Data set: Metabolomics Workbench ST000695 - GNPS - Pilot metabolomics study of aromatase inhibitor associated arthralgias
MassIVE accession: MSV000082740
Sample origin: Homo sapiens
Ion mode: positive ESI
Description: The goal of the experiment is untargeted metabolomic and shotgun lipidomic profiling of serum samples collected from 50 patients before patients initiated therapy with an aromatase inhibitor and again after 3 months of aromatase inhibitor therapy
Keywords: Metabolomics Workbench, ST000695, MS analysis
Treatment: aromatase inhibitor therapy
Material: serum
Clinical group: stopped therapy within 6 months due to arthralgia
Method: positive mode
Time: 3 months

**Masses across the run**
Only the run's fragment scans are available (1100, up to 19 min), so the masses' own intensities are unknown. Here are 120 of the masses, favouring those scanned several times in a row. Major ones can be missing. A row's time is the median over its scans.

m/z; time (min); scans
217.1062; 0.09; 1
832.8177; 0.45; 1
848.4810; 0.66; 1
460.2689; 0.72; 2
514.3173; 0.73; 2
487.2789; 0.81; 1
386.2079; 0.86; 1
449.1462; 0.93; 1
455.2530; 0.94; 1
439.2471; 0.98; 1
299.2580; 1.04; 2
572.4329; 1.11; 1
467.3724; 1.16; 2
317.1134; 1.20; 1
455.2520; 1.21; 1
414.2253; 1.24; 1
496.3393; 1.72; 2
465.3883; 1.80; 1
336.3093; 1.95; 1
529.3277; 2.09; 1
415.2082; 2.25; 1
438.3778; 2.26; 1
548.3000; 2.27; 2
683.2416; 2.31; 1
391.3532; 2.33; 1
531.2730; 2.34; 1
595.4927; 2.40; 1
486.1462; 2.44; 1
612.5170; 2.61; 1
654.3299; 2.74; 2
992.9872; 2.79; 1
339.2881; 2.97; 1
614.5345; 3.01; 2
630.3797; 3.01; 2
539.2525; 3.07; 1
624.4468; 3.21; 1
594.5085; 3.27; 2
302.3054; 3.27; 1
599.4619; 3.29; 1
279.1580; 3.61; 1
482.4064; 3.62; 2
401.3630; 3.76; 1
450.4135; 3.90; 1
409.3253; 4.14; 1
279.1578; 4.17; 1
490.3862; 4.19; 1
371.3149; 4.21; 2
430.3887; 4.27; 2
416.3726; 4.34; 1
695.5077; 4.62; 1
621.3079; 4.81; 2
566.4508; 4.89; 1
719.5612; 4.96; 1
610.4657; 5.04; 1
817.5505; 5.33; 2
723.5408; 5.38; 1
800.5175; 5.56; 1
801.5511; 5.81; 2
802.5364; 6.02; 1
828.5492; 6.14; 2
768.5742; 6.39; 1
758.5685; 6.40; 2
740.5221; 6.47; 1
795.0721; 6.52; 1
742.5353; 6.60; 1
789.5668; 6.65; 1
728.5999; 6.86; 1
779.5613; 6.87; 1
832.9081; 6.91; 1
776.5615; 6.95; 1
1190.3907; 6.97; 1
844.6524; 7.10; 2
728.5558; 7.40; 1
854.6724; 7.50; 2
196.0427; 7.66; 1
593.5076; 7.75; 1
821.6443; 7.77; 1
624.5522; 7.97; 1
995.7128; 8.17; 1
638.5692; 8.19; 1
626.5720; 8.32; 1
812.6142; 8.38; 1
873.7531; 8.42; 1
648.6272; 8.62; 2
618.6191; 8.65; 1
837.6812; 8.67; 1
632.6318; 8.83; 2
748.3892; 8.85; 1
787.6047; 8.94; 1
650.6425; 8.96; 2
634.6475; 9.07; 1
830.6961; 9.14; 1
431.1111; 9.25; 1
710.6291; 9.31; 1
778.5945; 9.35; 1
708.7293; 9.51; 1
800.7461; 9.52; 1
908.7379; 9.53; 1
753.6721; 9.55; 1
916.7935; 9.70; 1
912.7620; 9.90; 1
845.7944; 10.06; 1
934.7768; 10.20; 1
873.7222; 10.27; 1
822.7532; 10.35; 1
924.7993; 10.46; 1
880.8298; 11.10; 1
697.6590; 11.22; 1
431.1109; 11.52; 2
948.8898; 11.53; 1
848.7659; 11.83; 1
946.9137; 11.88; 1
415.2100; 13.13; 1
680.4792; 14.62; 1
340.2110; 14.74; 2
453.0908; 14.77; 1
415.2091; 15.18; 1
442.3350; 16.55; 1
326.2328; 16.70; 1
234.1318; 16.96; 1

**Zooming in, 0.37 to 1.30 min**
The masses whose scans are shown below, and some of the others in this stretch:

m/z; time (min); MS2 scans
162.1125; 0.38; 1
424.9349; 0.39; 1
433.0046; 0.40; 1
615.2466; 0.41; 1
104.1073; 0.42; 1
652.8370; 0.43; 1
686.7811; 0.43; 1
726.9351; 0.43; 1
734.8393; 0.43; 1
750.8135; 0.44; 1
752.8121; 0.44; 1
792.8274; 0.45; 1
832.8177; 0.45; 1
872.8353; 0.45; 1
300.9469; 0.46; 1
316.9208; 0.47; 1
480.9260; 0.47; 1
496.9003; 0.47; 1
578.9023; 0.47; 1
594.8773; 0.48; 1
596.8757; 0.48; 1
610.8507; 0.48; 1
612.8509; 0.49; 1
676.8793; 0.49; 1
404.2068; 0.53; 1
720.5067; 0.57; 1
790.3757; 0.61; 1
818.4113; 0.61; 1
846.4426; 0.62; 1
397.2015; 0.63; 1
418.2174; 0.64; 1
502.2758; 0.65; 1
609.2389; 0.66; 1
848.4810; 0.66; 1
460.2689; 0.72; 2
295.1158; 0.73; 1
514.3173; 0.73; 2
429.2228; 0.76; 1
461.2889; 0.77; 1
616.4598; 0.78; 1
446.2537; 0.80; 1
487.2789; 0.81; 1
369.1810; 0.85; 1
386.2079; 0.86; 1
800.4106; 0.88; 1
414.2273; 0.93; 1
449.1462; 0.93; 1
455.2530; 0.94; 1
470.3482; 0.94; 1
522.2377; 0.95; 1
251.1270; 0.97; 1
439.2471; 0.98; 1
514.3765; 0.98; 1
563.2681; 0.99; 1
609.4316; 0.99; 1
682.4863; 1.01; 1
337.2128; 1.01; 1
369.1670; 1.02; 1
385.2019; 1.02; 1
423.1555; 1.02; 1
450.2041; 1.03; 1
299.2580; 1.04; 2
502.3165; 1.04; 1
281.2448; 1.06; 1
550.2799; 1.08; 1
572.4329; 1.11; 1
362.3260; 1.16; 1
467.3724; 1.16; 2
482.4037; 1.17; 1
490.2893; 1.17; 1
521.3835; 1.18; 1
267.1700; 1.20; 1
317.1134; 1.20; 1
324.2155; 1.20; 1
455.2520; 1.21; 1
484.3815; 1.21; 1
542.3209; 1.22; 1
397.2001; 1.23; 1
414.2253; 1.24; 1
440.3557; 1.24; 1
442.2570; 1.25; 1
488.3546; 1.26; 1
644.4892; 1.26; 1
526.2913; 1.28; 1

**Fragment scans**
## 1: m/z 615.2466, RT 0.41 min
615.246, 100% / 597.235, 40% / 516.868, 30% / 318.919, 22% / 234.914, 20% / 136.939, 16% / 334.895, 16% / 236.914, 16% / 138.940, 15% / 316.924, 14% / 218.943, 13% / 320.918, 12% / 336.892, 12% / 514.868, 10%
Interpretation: The ion is C33H35N4O8+. This scan alone may not settle the call.

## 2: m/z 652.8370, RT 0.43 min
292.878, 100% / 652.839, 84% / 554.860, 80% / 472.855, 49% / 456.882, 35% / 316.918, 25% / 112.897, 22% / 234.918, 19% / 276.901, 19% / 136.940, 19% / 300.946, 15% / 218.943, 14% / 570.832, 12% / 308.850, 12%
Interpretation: Reads as inorganic or metal-containing ion. (p = 0.80)

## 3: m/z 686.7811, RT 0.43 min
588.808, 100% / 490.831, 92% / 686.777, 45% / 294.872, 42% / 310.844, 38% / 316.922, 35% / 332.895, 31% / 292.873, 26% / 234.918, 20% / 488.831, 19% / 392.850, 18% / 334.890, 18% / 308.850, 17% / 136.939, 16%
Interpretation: Reads as inorganic or metal-containing ion. (p = 0.80)

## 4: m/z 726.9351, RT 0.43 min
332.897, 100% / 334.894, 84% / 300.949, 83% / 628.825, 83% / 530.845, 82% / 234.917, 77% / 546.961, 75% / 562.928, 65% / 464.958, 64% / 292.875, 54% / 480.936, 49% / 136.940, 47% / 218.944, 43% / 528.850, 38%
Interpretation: Reads as salt cluster ion (C14H24O18PNa6K2+). This scan alone may not settle the call. (p = 0.90)

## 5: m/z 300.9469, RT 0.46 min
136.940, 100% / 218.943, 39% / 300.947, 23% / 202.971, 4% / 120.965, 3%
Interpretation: Reads as inorganic or metal-containing ion. (p = 0.80)

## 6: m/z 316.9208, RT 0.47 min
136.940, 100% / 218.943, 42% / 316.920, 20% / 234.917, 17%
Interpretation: Reads as salt cluster ion (C4H9O8PNaK2+). (p = 0.97)

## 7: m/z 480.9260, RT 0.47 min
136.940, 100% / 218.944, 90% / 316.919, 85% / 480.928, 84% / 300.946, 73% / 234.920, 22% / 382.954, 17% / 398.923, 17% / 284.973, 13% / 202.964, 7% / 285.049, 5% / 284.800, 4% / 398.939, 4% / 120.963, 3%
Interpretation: Reads as inorganic or metal-containing ion. (p = 0.80)

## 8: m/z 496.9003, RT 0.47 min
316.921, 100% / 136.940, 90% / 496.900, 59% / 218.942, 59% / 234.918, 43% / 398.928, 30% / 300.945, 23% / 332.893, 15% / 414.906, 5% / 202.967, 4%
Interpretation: Reads as inorganic or metal-containing ion. (p = 0.80)

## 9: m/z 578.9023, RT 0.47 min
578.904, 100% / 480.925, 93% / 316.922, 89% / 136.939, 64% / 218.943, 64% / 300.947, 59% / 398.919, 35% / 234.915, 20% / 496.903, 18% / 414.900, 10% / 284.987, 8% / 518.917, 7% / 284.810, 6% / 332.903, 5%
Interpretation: Reads as inorganic or metal-containing ion. (p = 0.80)

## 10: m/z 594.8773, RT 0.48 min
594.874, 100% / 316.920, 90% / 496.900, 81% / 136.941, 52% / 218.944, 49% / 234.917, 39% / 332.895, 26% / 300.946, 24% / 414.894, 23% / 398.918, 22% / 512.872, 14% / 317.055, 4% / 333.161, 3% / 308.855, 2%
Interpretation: Reads as inorganic or metal-containing ion. (p = 0.80)

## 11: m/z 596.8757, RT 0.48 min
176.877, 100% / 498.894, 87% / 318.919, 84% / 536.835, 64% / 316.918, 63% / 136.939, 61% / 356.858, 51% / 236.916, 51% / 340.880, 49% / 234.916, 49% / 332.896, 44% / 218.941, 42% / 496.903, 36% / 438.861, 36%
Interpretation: Reads as inorganic or metal-containing ion. (p = 0.80)

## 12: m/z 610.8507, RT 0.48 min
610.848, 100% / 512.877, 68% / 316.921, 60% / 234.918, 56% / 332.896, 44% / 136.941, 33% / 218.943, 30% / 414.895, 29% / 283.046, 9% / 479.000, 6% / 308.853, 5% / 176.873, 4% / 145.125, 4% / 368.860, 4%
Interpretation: Reads as inorganic or metal-containing ion. (p = 0.80)

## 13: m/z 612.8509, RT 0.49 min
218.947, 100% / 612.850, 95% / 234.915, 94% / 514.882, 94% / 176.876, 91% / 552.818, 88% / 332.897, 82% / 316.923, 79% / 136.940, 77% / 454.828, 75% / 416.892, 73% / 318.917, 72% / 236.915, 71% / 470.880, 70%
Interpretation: Reads as inorganic or metal-containing ion. (p = 0.80)

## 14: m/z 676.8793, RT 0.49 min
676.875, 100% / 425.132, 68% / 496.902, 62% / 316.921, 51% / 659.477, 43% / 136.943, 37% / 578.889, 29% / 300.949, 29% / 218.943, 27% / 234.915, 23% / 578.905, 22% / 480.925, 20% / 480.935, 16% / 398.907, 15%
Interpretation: Reads as inorganic or metal-containing ion. This scan alone may not settle the call. (p = 0.76)

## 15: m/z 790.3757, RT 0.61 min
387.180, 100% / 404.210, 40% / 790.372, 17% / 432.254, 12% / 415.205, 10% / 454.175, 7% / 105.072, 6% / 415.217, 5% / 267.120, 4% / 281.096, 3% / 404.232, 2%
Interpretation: Ion formula probably C44H56NO12+. Another ion of the same compound would help confirm this. (p = 0.61).
Fragment ions: m/z 387.180 C22H27O6+; m/z 404.210 C22H30NO6+; m/z 415.205 C31H27O+; m/z 415.217 C17H35O11+; m/z 432.254 C28H34NO3+; m/z 454.175 C21H28NO10+

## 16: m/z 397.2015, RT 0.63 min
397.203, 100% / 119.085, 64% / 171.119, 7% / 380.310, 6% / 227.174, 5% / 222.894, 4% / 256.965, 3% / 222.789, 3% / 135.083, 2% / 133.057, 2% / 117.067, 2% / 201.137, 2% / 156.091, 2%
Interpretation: The ion is C24H29O5+. This scan alone may not settle the call.

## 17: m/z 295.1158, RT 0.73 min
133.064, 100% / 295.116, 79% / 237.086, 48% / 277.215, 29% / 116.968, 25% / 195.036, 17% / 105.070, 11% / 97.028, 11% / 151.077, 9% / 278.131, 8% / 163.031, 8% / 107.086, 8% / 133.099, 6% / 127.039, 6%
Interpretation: Precursor loses C6H10O5 to 133.064. Small ions: 151.077 C9H11O2+, 107.086 C8H11+, 105.070 C8H9+. No confident formula. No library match.

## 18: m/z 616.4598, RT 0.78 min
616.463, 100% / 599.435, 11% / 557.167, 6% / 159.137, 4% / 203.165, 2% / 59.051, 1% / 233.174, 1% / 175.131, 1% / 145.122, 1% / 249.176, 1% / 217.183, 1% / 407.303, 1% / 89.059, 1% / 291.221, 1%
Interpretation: Tentatively PPG (10), CC(O)COC(C)COC(C)COC(C)COC(C)COC(C)COC(C)COC(C)COC(C)COC(C)CO or a related isomer (C30H62O11, [M+NH4]+). This scan alone may not settle the call. (p = 0.55).
Fragment ions: m/z 89.059 C4H9O2+; m/z 145.122 C8H17O2+; m/z 203.165 C11H23O3+; m/z 233.174 C12H25O4+; m/z 599.435 C30H63O11+ (loss of NH3); m/z 616.463 C30H66NO11+ precursor
Possible structures for C30H62O11 [M+NH4]+ (probability): PPG (10), CC(O)COC(C)COC(C)COC(C)COC(C)COC(C)COC(C)COC(C)COC(C)COC(C)CO (0.36); CC(O)COC(C)COC(C)COC(C)COC(C)COCC(C)OCC(C)OCC(C)OCC(C)OCC(C)O (0.06); something else (0.58)

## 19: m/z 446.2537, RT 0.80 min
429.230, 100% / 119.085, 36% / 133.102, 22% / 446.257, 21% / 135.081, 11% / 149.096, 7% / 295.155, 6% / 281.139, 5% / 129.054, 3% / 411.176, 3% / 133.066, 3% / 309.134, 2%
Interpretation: Precursor loses NH3 to 429.230. Ranked ion formulas (unconfirmed): C25H36NO6+ 0.69. If right, neutral C25H32O6, [M+NH4]+. If C25H36NO6+: assigned ions: 429.230 C25H33O6+, 295.155 C16H23O5+, 281.139 C15H21O5+, 149.096 C10H13O+, 135.081 C9H11O+, 133.102 C10H13+, 119.085 C9H11+. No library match.

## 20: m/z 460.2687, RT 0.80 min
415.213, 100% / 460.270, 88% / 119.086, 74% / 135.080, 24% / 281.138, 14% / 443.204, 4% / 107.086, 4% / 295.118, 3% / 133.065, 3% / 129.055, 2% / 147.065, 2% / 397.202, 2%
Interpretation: Ion formula probably C26H38NO6+. (p = 0.59).
Fragment ions: m/z 119.086 C9H11+; m/z 135.080 C9H11O+; m/z 281.138 C15H21O5+; m/z 415.213 C24H31O6+ (loss of C2H7N); m/z 460.270 C26H38NO6+ precursor

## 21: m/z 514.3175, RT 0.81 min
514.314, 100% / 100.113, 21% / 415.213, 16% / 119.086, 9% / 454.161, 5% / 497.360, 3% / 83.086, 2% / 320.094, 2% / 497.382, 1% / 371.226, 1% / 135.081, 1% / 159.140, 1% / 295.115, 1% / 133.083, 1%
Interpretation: Small ions: 119.086 C9H11+, 100.113 C6H14N+, 83.086 C6H11+. Ranked ion formulas (unconfirmed): C27H48NO6S+ 0.27. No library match.

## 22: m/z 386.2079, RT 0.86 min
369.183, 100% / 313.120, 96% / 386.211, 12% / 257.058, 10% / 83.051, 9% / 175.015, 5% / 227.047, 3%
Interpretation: Ion formula probably C19H33NO5P+. (p = 0.57).
Fragment ions: m/z 175.015 C6H8O4P+; m/z 257.058 C11H14O5P+; m/z 313.120 C15H22O5P+ (loss of C4H11N); m/z 369.183 C19H30O5P+ (loss of NH3); m/z 386.211 C19H33NO5P+ precursor

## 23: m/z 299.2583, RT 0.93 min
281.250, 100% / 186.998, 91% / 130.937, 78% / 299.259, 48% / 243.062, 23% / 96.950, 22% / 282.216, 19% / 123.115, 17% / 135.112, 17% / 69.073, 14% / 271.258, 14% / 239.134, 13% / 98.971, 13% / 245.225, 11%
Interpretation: Ion formula probably C18H35O3+. This scan alone may not settle the call.

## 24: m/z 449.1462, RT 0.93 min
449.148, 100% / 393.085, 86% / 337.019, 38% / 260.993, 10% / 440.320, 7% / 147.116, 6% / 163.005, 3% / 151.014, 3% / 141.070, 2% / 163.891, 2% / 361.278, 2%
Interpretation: Ion formula probably C19H31O8P2+. This scan alone may not settle the call. (p = 0.68).
Fragment ions: m/z 260.993 C5H11O8P2+; m/z 393.085 C15H23O8P2+ (loss of C4H8); m/z 449.148 C19H31O8P2+ precursor
Possible structures for C19H30O8P2 [M+H]+ (probability): CC(C)(C)c1ccc(OP2(=O)OCC3(COP(=O)(O)OC3)CO2)c(C(C)(C)C)c1 (0.32); something else (0.68)

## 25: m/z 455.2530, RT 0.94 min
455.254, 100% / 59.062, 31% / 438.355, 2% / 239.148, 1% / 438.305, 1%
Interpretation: The ion is C26H35N2O5+. Another ion of the same compound would help confirm this.

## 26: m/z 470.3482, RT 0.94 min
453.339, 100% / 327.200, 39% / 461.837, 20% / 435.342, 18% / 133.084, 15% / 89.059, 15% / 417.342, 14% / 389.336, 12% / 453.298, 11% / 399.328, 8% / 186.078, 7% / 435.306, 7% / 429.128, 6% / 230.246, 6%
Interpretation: Ion formula probably C26H48NO6+. This scan alone may not settle the call.

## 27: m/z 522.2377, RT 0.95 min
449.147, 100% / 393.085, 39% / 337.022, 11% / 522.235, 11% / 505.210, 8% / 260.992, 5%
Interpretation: Ranked ion formulas (unconfirmed): C23H40NO10S+ 0.32. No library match.

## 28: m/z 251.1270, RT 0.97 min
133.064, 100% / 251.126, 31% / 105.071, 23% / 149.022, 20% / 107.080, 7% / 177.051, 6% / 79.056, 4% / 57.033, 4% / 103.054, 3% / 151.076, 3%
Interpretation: Likely formula C14H18O4 ([M+H]+, ion C14H19O4+). (p = 0.81).
Fragment ions: m/z 105.071 C8H9+; m/z 133.064 C9H9O+; m/z 251.126 C14H19O4+ precursor

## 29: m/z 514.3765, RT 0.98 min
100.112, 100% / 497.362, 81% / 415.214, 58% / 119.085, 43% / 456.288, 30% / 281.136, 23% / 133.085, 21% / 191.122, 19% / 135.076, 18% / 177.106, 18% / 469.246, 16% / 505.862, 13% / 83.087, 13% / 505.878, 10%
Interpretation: Small ions: 119.085 C9H11+, 100.112 C6H14N+. No confident formula. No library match.

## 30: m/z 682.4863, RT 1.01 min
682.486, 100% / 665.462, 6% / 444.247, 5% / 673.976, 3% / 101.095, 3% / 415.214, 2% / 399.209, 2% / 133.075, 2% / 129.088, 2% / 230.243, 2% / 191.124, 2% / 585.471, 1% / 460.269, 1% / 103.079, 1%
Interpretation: Precursor loses NH3 to 665.462. No confident formula. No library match.

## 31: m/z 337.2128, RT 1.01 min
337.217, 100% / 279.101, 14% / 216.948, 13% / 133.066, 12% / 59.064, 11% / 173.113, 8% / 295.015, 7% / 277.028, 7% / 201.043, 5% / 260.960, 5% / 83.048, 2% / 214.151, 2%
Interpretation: Ion formula probably C18H34KO3+. Another ion of the same compound would help confirm this.

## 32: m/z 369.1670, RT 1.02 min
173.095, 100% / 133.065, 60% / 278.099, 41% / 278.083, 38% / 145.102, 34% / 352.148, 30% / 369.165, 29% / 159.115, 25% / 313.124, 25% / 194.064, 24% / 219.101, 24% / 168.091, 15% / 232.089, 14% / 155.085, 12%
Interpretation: Small ions: 155.085 C12H11+, 145.102 C11H13+. No confident formula. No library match.

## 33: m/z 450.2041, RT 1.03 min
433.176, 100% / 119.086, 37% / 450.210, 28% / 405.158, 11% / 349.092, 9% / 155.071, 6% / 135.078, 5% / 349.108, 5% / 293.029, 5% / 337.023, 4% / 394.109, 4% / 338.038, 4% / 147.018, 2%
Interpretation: Small ions: 155.071 C8H11O3+, 119.086 C9H11+. No confident formula. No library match.

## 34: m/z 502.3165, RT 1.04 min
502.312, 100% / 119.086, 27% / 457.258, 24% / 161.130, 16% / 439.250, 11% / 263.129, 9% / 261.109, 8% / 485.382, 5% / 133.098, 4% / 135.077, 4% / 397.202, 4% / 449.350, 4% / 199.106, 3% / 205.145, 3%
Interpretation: Small ions: 119.086 C9H11+. No confident formula. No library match.

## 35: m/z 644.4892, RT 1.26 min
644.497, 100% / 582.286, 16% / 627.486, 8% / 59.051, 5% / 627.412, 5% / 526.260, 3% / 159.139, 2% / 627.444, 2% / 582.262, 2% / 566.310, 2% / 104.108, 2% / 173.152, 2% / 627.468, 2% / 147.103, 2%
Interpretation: Precursor loses NH3 to 627.468. Small ions: 159.139 C9H19O2+, 104.108 C5H14NO+. No confident formula. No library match.

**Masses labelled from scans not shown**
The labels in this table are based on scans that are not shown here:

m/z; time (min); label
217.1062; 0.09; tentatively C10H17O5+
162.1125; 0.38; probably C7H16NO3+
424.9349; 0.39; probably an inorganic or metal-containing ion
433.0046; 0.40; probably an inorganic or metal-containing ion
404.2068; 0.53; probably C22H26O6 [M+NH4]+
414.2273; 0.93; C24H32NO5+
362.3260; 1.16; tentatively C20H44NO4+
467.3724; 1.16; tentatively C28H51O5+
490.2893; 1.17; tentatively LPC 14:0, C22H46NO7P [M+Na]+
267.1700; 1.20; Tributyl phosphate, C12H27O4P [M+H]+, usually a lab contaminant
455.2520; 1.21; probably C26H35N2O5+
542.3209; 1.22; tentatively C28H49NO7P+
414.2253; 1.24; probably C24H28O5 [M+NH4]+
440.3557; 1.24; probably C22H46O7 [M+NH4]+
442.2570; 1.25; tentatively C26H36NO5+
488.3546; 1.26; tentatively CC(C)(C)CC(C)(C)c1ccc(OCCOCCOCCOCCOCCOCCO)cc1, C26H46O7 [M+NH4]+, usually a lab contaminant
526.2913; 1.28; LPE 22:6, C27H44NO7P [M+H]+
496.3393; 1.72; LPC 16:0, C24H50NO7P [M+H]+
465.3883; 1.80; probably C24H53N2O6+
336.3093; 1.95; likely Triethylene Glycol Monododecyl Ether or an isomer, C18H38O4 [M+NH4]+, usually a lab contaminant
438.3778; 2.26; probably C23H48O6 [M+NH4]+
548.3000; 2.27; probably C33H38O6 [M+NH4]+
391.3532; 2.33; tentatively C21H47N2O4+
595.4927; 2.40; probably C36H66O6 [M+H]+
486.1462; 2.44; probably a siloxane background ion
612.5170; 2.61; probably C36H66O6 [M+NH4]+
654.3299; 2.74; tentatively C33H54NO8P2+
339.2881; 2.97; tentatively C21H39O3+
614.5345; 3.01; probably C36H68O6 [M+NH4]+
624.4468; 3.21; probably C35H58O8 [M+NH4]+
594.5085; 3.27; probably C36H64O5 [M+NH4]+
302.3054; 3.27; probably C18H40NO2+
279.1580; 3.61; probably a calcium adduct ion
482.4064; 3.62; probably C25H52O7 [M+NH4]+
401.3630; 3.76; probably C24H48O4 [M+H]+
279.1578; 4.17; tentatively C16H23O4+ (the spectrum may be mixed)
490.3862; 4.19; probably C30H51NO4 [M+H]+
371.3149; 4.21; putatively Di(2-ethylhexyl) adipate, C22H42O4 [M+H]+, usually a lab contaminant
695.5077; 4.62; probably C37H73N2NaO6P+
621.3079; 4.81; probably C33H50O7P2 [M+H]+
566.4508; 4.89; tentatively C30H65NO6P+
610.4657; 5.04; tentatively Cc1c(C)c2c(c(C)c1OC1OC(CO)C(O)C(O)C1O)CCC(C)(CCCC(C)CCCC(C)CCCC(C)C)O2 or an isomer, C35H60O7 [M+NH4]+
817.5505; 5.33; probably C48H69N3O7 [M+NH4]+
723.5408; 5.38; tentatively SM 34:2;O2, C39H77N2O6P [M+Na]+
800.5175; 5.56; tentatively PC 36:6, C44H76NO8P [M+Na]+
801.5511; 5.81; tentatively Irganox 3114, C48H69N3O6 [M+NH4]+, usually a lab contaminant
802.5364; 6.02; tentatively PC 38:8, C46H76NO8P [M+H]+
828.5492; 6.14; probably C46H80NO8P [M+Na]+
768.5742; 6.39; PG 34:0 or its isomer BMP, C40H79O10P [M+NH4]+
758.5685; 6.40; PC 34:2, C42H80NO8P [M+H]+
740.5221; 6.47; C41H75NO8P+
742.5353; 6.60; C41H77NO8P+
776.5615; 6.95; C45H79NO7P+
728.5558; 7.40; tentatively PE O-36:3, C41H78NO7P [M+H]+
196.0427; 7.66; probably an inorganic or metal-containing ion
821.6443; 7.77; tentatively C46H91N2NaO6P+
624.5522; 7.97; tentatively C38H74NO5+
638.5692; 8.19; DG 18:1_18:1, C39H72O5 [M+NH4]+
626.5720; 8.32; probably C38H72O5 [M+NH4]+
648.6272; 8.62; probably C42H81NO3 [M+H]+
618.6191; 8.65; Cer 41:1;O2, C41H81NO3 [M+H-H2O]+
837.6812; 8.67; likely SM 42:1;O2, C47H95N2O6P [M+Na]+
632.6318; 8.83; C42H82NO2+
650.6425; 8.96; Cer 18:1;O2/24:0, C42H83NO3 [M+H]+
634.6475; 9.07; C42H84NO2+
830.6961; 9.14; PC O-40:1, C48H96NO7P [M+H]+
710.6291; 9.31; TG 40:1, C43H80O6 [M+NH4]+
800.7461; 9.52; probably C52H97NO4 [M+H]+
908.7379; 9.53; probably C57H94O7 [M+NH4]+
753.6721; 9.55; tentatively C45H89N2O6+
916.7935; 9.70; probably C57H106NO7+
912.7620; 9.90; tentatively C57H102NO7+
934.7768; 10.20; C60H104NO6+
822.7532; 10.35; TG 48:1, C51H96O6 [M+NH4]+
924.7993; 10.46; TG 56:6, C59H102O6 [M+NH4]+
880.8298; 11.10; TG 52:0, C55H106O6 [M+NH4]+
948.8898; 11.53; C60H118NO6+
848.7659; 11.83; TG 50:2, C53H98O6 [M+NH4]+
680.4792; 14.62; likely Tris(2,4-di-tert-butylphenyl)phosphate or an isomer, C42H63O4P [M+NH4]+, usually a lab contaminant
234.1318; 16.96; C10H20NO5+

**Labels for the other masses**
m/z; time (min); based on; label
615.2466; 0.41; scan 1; probably C33H35N4O8+
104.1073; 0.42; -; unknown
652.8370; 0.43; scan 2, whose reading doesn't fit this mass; unknown
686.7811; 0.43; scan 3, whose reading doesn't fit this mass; unknown
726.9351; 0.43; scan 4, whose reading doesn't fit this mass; unknown
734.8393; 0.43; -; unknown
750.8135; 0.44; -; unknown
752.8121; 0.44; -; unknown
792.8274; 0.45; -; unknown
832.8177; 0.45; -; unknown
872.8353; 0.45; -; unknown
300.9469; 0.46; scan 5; probably an inorganic or metal-containing ion
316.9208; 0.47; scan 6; probably a salt cluster ion
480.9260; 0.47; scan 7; probably an inorganic or metal-containing ion
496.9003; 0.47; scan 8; probably an inorganic or metal-containing ion
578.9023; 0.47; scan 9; probably an inorganic or metal-containing ion
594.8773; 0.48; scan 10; probably an inorganic or metal-containing ion
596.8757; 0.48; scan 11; probably an inorganic or metal-containing ion
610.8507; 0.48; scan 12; probably an inorganic or metal-containing ion
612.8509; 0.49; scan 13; probably an inorganic or metal-containing ion
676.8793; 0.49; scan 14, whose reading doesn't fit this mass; unknown
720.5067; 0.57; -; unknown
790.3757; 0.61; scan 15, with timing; probably [2M+NH4]+ of the molecule that gives 404.2068 (C22H26O6)
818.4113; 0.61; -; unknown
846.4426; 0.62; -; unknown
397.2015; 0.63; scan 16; probably C24H29O5+
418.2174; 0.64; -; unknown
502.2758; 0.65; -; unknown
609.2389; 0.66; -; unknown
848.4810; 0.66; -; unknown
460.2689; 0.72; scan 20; tentatively C26H38NO6+
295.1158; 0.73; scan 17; unknown
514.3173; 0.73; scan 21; unknown
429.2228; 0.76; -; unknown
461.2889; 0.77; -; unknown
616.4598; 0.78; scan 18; tentatively PPG (10) or an isomer, C30H62O11 [M+NH4]+, usually a lab contaminant
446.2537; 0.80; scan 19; unknown
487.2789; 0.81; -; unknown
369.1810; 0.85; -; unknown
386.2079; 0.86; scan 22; tentatively C19H33NO5P+
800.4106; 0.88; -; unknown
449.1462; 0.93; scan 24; tentatively C19H31O8P2+
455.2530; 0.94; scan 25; probably C26H35N2O5+
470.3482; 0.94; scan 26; tentatively C26H48NO6+
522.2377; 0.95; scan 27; unknown
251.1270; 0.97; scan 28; probably C14H18O4 [M+H]+
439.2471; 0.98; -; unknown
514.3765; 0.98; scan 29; unknown
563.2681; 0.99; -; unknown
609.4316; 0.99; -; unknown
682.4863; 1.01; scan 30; unknown
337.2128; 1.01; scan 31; tentatively C18H34KO3+
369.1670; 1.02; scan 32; unknown
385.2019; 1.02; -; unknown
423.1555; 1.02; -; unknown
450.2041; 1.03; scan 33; unknown
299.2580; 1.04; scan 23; tentatively C18H35O3+
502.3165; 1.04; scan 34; unknown
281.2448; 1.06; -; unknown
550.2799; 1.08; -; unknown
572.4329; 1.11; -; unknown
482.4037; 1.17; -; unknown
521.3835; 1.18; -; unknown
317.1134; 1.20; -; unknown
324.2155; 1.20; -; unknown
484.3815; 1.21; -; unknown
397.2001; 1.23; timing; probably [M+H]+ of the molecule that gives 414.2253 (C24H28O5)
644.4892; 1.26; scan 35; unknown
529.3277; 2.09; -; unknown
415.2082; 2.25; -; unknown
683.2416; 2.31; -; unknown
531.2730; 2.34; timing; probably [M+H]+ of the molecule that gives 548.3000 (C33H38O6)
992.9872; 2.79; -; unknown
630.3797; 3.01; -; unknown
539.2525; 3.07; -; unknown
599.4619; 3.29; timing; probably [M+Na]+ of the molecule that gives 594.5085 (C36H64O5)
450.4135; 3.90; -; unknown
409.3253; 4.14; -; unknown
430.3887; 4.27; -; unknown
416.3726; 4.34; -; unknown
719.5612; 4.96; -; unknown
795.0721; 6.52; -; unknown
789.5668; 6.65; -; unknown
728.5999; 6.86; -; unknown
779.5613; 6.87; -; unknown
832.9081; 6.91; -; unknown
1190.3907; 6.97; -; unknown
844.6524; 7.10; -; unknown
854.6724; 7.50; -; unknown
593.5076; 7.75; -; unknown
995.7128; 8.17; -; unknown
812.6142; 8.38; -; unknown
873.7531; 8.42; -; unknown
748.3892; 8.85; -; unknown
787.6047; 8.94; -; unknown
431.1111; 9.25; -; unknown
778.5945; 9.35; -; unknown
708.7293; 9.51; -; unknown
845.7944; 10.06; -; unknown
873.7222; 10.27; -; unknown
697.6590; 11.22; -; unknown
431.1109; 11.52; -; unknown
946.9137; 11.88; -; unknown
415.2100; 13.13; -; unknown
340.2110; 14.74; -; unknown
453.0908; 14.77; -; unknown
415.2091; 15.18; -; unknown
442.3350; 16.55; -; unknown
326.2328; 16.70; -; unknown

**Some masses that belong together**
- At 0.53 min, 2 masses probably come from one molecule, C22H26O6: 404.2068 [M+NH4]+ and 790.3757 [2M+NH4]+.
- At 1.24 min, 2 masses probably come from one molecule, C24H28O5: 414.2253 [M+NH4]+ and 397.2001 [M+H]+.
- At 2.27 min, 2 masses probably come from one molecule, C33H38O6: 548.3000 [M+NH4]+ and 531.2730 [M+H]+.
- At 3.27 min, 2 masses probably come from one molecule, C36H64O5: 594.5085 [M+NH4]+ and 599.4619 [M+Na]+.